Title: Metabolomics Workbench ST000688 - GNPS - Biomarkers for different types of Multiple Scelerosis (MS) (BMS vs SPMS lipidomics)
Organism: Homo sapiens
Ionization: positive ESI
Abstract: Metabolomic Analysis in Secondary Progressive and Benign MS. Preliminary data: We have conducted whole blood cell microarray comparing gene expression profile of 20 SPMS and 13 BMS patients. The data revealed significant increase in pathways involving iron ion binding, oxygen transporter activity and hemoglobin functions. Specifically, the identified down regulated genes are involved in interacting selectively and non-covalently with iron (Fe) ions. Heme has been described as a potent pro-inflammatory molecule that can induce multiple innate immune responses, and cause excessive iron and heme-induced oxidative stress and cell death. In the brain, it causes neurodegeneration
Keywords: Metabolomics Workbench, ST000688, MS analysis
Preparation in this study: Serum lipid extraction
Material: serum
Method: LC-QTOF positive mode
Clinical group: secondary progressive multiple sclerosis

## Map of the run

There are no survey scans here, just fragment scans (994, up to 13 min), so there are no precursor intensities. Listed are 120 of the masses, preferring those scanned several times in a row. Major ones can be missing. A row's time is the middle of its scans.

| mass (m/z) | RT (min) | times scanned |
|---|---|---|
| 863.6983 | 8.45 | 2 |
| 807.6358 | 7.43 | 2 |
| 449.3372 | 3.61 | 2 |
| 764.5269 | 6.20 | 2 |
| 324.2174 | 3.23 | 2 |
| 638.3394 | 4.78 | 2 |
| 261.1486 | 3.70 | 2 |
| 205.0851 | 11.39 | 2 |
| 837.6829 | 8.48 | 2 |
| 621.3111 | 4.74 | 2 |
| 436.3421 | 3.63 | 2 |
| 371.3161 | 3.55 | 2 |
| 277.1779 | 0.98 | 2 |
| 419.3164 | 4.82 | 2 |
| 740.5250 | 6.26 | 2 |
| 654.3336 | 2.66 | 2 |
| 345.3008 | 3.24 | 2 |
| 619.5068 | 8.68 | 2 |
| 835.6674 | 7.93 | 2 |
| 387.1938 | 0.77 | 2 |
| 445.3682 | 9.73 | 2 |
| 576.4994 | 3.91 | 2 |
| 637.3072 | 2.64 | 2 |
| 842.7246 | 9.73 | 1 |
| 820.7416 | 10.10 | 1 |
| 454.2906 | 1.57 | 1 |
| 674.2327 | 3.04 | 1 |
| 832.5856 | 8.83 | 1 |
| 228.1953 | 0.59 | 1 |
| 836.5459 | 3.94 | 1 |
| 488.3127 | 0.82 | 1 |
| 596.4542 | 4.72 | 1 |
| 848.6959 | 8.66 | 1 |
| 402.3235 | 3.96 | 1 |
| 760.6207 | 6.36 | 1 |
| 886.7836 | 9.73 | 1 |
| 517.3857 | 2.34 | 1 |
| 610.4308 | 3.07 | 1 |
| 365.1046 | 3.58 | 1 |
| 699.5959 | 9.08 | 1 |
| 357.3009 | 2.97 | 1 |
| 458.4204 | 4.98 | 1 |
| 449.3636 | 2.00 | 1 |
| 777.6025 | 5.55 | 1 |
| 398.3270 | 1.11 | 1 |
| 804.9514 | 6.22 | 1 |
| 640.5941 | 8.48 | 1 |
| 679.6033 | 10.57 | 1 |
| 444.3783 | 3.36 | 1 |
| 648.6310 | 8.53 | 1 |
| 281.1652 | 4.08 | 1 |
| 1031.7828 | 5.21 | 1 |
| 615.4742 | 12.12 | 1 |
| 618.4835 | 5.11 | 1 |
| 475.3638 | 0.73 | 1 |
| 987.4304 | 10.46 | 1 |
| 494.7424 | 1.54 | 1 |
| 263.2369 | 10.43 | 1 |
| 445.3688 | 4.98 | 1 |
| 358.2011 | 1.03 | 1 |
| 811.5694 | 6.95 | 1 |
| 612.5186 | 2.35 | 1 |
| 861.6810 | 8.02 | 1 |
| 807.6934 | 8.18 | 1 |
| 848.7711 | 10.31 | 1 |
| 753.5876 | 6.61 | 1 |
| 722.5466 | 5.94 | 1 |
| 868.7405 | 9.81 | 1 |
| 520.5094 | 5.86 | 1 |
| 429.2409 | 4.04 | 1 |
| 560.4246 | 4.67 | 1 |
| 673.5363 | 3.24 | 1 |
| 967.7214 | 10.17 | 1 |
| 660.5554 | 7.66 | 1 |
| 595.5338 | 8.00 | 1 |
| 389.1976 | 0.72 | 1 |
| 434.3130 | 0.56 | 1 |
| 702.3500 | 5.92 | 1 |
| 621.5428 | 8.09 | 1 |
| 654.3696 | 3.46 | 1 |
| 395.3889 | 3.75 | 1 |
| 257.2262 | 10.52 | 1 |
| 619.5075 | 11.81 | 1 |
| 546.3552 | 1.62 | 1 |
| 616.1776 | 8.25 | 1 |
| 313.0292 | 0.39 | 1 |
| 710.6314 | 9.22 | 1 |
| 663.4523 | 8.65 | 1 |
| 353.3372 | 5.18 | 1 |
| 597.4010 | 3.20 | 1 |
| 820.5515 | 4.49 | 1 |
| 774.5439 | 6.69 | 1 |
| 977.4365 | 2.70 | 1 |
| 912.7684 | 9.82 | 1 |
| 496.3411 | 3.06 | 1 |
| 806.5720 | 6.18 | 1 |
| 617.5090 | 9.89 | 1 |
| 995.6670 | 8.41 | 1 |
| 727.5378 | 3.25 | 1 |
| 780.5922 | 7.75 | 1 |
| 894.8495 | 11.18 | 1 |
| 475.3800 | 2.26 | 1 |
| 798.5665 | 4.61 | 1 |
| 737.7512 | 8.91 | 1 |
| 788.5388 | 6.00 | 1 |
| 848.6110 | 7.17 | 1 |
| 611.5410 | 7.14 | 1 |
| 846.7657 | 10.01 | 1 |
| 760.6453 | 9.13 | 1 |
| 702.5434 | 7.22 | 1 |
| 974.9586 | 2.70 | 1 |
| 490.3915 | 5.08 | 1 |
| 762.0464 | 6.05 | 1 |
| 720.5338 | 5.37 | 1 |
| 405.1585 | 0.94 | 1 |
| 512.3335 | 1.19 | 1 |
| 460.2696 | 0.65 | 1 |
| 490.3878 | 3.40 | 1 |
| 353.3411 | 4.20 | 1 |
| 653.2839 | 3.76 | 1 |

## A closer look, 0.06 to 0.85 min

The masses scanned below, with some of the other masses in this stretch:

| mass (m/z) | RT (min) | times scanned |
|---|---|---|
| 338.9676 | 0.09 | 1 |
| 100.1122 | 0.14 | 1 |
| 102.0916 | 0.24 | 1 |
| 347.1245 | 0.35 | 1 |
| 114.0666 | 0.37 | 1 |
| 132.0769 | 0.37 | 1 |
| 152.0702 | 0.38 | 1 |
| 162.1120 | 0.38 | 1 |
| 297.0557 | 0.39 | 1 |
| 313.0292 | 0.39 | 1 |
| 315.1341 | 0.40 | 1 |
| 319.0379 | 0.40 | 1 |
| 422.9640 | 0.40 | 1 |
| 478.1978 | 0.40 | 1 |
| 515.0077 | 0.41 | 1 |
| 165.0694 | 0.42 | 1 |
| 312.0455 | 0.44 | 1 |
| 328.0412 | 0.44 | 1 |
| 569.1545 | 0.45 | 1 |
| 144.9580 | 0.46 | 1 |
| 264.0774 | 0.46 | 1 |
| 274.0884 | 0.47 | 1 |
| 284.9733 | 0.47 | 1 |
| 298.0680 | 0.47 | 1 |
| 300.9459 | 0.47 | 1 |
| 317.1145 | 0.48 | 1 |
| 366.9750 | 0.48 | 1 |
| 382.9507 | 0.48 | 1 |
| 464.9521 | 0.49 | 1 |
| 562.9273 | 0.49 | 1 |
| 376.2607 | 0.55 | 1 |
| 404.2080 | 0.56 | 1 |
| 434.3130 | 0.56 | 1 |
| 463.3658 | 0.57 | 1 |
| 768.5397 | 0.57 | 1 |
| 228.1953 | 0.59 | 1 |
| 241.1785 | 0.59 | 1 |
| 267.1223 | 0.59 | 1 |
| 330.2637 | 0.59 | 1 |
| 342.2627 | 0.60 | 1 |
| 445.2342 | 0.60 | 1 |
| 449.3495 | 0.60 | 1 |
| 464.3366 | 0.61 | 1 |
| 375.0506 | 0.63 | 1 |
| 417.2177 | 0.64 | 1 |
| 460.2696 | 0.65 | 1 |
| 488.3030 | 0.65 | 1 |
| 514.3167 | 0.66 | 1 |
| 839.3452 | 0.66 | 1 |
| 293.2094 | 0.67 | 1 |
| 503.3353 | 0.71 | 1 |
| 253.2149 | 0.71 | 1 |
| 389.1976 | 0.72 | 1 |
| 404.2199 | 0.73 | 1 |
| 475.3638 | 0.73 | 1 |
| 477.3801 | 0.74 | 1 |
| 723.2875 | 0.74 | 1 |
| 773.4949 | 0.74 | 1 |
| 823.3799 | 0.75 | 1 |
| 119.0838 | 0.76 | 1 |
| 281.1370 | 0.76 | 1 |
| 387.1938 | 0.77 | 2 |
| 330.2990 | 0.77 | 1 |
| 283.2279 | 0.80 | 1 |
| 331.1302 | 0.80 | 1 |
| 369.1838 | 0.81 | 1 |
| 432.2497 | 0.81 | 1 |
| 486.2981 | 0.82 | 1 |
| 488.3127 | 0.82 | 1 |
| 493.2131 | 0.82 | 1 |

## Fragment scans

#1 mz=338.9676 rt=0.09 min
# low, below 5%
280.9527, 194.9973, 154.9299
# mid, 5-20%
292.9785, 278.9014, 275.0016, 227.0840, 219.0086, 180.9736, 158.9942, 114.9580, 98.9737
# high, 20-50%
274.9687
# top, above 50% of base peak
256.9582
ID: Likely inorganic or metal-containing ion. Confidence 0.80.

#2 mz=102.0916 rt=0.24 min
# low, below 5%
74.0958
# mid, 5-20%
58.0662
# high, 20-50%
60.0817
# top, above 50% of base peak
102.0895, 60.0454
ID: Losses from the precursor: C2H2O to 60.0817, C3H6 to 60.0454. Low-mass fragments fit 60.0817 C3H10N+.

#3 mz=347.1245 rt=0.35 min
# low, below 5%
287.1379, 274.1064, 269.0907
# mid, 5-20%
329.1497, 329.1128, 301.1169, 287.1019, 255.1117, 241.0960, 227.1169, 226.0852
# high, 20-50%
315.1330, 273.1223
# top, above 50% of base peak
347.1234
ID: Tentative composition C17H19N2O6+. Confidence 0.54.
Assigned peaks: 347.1234 C17H19N2O6+ precursor | 329.1128 C17H17N2O5+ (loss of H2O) | 301.1169 C16H17N2O4+ (loss of CH2O2) | 287.1019 C15H15N2O4+ (loss of C2H4O2) | 274.1064 C15H16NO4+ (loss of C2H3NO2) | 273.1223 C15H17N2O3+ (loss of C2H2O3) | 269.0907 C15H13N2O3+ (loss of C2H6O3) | 255.1117 C15H15N2O2+ (loss of C2H4O4) | 241.0960 C14H13N2O2+ | 227.1169 C14H15N2O+ | 226.0852 C14H12NO2+
Candidates for C17H18N2O6 [M+H]+, with the chance of each: O=Cc1cc(CCC(=O)O)c(Cc2[nH]c(C=O)cc2CCC(=O)O)[nH]1: 0.16 | other: 0.84

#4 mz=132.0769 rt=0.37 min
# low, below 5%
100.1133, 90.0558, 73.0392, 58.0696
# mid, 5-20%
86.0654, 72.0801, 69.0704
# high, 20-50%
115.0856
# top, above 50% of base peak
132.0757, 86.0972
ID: The ion is C4H10N3O2+. A better scan would help confirm this.

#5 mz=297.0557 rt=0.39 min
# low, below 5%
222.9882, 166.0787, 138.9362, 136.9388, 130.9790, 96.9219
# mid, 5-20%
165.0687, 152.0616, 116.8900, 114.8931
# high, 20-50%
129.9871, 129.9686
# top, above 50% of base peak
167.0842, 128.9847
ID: [M+Na]+ of C15H14O3S; best candidate, uncertain: Modafinil acid, O=C(O)CS(=O)C(c1ccccc1)c1ccccc1. Confidence 0.59.
Assigned peaks: 167.0842 C13H11+ | 165.0687 C13H9+
Candidates for C15H14O3S [M+Na]+, with the chance of each: Modafinil acid, O=C(O)CS(=O)C(c1ccccc1)c1ccccc1: 0.59 | benzhydrylsulfinyl acetate, CC(=O)OS(=O)C(c1ccccc1)c1ccccc1: 0.04 | other: 0.37

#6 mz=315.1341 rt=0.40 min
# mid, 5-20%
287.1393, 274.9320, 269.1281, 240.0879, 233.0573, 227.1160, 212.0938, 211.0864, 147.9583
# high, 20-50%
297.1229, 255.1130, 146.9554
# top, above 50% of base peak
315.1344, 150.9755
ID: Tentative composition C17H19N2O4+.

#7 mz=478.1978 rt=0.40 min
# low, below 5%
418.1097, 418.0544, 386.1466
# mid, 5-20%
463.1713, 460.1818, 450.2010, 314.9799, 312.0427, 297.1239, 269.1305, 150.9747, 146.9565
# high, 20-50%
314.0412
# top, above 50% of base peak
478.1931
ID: Tentative composition C26H28N3O6+.

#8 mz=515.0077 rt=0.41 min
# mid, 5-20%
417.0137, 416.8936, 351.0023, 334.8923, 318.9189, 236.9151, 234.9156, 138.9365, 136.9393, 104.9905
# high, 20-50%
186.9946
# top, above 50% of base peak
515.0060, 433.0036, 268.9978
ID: Likely inorganic or metal-containing ion. Confidence 0.80.

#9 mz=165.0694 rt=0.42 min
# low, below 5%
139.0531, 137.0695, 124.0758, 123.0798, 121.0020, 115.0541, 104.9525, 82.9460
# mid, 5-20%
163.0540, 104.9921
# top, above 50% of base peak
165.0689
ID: Tentative composition C13H9+.

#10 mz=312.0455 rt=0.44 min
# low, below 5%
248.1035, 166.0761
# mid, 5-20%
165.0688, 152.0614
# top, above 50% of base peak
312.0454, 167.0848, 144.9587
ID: [M+K]+ of C15H15NO2S; best candidate, uncertain: Modafinil, NC(=O)C[S+]([O-])C(c1ccccc1)c1ccccc1. Confidence 0.62. Likely class: Benzene and substituted derivatives. This ion alone may not settle the call.
Assigned peaks: 312.0454 C15H15KNO2S+ precursor | 167.0848 C13H11+ | 165.0688 C13H9+

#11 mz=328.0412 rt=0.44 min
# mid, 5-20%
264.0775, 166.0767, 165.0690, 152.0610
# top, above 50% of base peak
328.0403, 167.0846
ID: No annotation.

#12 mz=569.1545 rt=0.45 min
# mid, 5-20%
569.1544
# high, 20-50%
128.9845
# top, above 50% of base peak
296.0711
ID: Elutes with scan 10, and the two masses fit one molecule, C15H15NO2S, as [M+K]+ there and [2M+Na]+ here. [2M+Na]+ of C15H15NO2S; best candidate, uncertain: Modafinil, NC(=O)C[S+]([O-])C(c1ccccc1)c1ccccc1. Confidence 0.66. Likely class: Benzene and substituted derivatives. This ion alone may not settle the call.

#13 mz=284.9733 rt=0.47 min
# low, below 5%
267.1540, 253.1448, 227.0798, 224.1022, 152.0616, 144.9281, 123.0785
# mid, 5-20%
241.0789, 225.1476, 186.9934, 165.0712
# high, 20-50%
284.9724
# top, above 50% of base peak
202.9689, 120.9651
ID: Likely inorganic or metal-containing ion. Confidence 0.80.

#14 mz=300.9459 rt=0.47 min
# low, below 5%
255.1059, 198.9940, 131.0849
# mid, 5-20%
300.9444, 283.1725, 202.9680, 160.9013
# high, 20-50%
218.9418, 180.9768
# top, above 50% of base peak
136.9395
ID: Likely inorganic or metal-containing ion. Confidence 0.80.

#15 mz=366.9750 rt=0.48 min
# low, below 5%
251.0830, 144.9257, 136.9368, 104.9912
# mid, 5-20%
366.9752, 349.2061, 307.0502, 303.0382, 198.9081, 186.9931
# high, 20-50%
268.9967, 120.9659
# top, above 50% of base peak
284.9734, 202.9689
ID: Likely inorganic or metal-containing ion. Confidence 0.80.

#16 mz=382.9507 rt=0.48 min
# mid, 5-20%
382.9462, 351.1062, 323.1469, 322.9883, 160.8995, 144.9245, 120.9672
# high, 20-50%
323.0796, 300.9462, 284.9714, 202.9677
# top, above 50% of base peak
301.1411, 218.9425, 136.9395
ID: Likely inorganic or metal-containing ion. Confidence 0.80.

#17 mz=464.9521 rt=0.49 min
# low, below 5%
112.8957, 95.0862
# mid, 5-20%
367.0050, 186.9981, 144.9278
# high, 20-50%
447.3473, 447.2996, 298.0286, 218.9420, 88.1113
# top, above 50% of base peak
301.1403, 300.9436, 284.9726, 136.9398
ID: Likely inorganic or metal-containing ion. Confidence 0.80.

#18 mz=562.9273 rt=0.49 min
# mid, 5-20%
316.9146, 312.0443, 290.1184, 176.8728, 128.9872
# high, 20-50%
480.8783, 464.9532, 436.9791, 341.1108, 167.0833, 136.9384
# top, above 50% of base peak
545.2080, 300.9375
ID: Likely inorganic or metal-containing ion. A better scan would help confirm this. Confidence 0.60.

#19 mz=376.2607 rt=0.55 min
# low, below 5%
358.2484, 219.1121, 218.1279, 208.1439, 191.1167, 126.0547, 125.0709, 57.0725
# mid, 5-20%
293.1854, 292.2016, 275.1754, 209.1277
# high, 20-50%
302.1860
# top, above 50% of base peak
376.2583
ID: [M+H]+ of C21H33N3O3; best candidate, uncertain: CC(C)(C)C(=O)Nc1cc(NC(=O)C(C)(C)C)cc(NC(=O)C(C)(C)C)c1. Confidence 0.70. Likely class: Benzene and substituted derivatives.
Assigned peaks: 376.2583 C21H34N3O3+ precursor | 358.2484 C21H32N3O2+ (loss of H2O) | 302.1860 C17H24N3O2+ (loss of C4H10O) | 293.1854 C16H25N2O3+ (loss of C5H9N) | 292.2016 C16H26N3O2+ (loss of C5H8O) | 275.1754 C16H23N2O2+ | 219.1121 C12H15N2O2+ | 218.1279 C12H16N3O+ | 209.1277 C11H17N2O2+ | 208.1439 C11H18N3O+ | 191.1167 C11H15N2O+ | 126.0547 C6H8NO2+ | 125.0709 C6H9N2O+
Candidates for C21H33N3O3 [M+H]+, with the chance of each: CC(C)(C)C(=O)Nc1cc(NC(=O)C(C)(C)C)cc(NC(=O)C(C)(C)C)c1: 0.70 | other: 0.30

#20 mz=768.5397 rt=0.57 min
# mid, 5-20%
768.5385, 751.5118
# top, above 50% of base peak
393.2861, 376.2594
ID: Comes out with scan 19, and the two masses fit one molecule, C21H33N3O3, as [M+H]+ there and [2M+NH4]+ here. [2M+NH4]+ of C21H33N3O3; best candidate, uncertain: CC(C)(C)C(=O)Nc1cc(NC(=O)C(C)(C)C)cc(NC(=O)C(C)(C)C)c1. Confidence 0.64. Likely class: Benzene and substituted derivatives. This ion alone may not settle the call.
Assigned peaks: 768.5385 C42H70N7O6+ precursor | 751.5118 C42H67N6O6+ (loss of NH3) | 393.2861 C21H37N4O3+ | 376.2594 C21H34N3O3+

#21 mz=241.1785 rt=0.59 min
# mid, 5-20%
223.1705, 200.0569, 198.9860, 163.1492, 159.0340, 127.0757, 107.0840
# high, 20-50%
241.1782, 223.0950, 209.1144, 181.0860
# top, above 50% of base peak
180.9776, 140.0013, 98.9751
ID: Low-mass fragments fit 127.0757 C7H11O2+.

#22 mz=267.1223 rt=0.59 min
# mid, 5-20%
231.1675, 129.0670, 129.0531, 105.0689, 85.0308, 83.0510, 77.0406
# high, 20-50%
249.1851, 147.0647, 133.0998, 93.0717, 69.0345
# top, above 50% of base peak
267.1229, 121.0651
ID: Losses from the precursor: C6H10O5 to 105.0689. Low-mass fragments fit 121.0651 C8H9O+, 105.0689 C8H9+.

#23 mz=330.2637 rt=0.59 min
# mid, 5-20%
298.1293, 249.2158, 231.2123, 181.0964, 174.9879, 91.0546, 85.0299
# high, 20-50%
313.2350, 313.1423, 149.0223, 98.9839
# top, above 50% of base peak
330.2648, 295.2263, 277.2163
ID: Tentative composition C18H36NO4+. This ion alone may not settle the call.

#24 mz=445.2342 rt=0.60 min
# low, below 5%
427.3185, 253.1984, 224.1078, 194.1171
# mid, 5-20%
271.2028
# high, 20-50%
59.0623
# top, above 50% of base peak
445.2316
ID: The ion is C24H33N2O6+. This ion alone may not settle the call.

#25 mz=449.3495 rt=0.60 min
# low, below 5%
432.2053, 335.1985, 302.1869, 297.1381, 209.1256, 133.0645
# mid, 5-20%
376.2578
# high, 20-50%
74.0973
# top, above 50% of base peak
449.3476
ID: Low-mass fragments fit 74.0973 C4H12N+. Candidate ion formulas, none certain: C25H45N4O3+ 0.28.

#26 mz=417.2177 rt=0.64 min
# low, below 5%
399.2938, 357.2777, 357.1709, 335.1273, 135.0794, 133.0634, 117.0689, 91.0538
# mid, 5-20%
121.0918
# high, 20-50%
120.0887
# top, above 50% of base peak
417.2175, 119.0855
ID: Low-mass fragments fit 119.0855 C9H11+. Candidate ion formulas, none certain: C26H29N2O3+ 0.34.

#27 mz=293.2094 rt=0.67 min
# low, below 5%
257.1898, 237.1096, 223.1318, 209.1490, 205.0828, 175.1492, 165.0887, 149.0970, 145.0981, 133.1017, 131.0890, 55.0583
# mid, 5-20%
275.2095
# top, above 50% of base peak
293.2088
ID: Tentative composition C16H30NaO3+. This ion alone may not settle the call.

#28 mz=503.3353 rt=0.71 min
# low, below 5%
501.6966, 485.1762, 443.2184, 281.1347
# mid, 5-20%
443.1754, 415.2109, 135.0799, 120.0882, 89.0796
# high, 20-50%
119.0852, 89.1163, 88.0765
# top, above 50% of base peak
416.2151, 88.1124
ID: Low-mass fragments fit 119.0852 C9H11+, 88.1124 C5H14N+, 88.0765 C4H10NO+.

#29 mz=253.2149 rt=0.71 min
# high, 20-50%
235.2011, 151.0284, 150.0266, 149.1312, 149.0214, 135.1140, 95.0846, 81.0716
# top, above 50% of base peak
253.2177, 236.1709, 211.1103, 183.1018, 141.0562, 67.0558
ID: Low-mass fragments fit 95.0846 C7H11+.

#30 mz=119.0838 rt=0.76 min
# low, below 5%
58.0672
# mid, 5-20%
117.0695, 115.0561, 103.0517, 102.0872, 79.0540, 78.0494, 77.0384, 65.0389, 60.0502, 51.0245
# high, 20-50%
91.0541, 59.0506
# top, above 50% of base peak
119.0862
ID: Low-mass fragments fit 117.0695 C9H9+, 91.0541 C7H7+, 79.0540 C6H7+, 77.0384 C6H5+.

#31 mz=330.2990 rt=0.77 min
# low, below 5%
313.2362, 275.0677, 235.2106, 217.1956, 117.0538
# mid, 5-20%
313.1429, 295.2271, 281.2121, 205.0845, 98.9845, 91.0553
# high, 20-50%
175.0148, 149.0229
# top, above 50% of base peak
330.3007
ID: Low-mass fragments fit 117.0538 C5H9O3+.

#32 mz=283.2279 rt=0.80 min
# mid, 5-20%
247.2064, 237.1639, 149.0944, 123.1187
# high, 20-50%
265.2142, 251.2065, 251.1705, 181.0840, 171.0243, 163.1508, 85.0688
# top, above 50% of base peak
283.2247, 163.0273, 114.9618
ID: Tentative composition C17H31O3+. Some main peaks are unassigned, so the spectrum may be mixed.

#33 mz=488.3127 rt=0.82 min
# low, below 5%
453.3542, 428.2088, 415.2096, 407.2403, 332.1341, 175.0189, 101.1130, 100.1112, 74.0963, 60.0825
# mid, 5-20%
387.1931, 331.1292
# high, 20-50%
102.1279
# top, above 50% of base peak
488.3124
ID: Low-mass fragments fit 102.1279 C6H16N+, 100.1112 C6H14N+, 74.0963 C4H12N+.

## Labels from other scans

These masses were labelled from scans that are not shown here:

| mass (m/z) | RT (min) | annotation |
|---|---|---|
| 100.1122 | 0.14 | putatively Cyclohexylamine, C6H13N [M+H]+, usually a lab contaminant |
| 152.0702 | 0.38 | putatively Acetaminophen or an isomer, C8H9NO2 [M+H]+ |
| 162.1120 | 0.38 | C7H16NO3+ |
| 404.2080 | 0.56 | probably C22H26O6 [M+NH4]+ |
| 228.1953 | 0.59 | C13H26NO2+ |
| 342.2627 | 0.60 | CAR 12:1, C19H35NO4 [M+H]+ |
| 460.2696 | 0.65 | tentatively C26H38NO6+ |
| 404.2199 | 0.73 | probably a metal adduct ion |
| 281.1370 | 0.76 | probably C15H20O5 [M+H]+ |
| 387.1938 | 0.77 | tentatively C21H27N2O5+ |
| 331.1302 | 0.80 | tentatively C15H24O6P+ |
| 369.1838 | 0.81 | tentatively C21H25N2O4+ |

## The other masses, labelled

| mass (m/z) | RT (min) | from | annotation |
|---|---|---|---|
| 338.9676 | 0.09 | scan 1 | probably an inorganic or metal-containing ion |
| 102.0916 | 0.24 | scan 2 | unlabelled |
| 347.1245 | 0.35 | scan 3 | tentatively C17H19N2O6+ |
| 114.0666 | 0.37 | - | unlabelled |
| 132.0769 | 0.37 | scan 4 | probably C4H10N3O2+ |
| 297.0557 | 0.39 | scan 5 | tentatively Modafinil acid, C15H14O3S [M+Na]+ |
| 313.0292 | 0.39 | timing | probably [M+K]+ of the molecule that gives 297.0557 (tentatively Modafinil acid) |
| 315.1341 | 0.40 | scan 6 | tentatively C17H19N2O4+ |
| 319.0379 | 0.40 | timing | probably [M+2Na-H]+ of the molecule that gives 297.0557 (tentatively Modafinil acid) |
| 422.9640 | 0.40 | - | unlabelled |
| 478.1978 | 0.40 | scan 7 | tentatively C26H28N3O6+ |
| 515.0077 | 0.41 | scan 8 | probably an inorganic or metal-containing ion |
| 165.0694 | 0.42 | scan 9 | tentatively C13H9+ |
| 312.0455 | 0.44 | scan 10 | tentatively Modafinil, C15H15NO2S [M+K]+ |
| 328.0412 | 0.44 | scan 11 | unlabelled |
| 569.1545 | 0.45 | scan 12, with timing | probably [2M+Na]+ of the molecule that gives 312.0455 (tentatively Modafinil) |
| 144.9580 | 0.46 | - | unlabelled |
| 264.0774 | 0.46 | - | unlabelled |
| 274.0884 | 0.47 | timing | probably [M+H]+ of the molecule that gives 312.0455 (tentatively Modafinil) |
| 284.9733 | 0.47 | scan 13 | probably an inorganic or metal-containing ion |
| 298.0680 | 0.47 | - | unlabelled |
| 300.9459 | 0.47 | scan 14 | probably an inorganic or metal-containing ion |
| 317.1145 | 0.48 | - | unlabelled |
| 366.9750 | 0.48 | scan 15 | probably an inorganic or metal-containing ion |
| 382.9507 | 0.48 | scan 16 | probably an inorganic or metal-containing ion |
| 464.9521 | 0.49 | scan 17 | probably an inorganic or metal-containing ion |
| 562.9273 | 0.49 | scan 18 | probably an inorganic or metal-containing ion |
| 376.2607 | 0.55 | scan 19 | tentatively CC(C)(C)C(=O)Nc1cc(NC(=O)C(C)(C)C)cc(NC(=O)C(C)(C)C)c1, C21H33N3O3 [M+H]+, usually a lab contaminant |
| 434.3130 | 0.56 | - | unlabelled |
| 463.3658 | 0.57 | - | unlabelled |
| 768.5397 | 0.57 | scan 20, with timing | probably [2M+NH4]+ of the molecule that gives 376.2607 (C21H33N3O3), usually a lab contaminant |
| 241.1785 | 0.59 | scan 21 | unlabelled |
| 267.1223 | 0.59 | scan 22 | unlabelled |
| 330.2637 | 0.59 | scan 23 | tentatively C18H36NO4+ |
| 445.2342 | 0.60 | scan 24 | probably C24H33N2O6+ |
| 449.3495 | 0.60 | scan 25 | unlabelled |
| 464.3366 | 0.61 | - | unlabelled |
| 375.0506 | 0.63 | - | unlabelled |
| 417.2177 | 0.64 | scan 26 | unlabelled |
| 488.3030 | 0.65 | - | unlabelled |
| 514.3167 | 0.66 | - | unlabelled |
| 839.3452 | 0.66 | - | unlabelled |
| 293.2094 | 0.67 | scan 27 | tentatively C16H30NaO3+ |
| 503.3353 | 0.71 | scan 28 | unlabelled |
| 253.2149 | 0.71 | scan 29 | unlabelled |
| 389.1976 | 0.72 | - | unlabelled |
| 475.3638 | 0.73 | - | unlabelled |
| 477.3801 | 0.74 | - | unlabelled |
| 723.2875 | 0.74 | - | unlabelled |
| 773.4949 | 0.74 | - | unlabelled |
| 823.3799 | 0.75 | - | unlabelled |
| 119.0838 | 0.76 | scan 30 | unlabelled |
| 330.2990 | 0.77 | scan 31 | unlabelled |
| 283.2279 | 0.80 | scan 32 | tentatively C17H31O3+ (the spectrum may be mixed) |
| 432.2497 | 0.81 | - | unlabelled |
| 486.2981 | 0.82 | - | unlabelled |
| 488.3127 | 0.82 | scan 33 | unlabelled |
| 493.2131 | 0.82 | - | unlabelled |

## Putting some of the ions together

- At 0.39 min, 3 masses probably come from one molecule, tentatively Modafinil acid (C15H14O3S): 297.0557 [M+Na]+, 313.0292 [M+K]+ and 319.0379 [M+2Na-H]+.
- At 0.44 min, 3 masses probably come from one molecule, tentatively Modafinil (C15H15NO2S): 312.0455 [M+K]+, 274.0884 [M+H]+ and 569.1545 [2M+Na]+.
- At 0.55 min, 2 masses probably come from one molecule, tentatively CC(C)(C)C(=O)Nc1cc(NC(=O)C(C)(C)C)cc(NC(=O)C(C)(C)C)c1 (C21H33N3O3), usually a lab contaminant: 376.2607 [M+H]+ and 768.5397 [2M+NH4]+.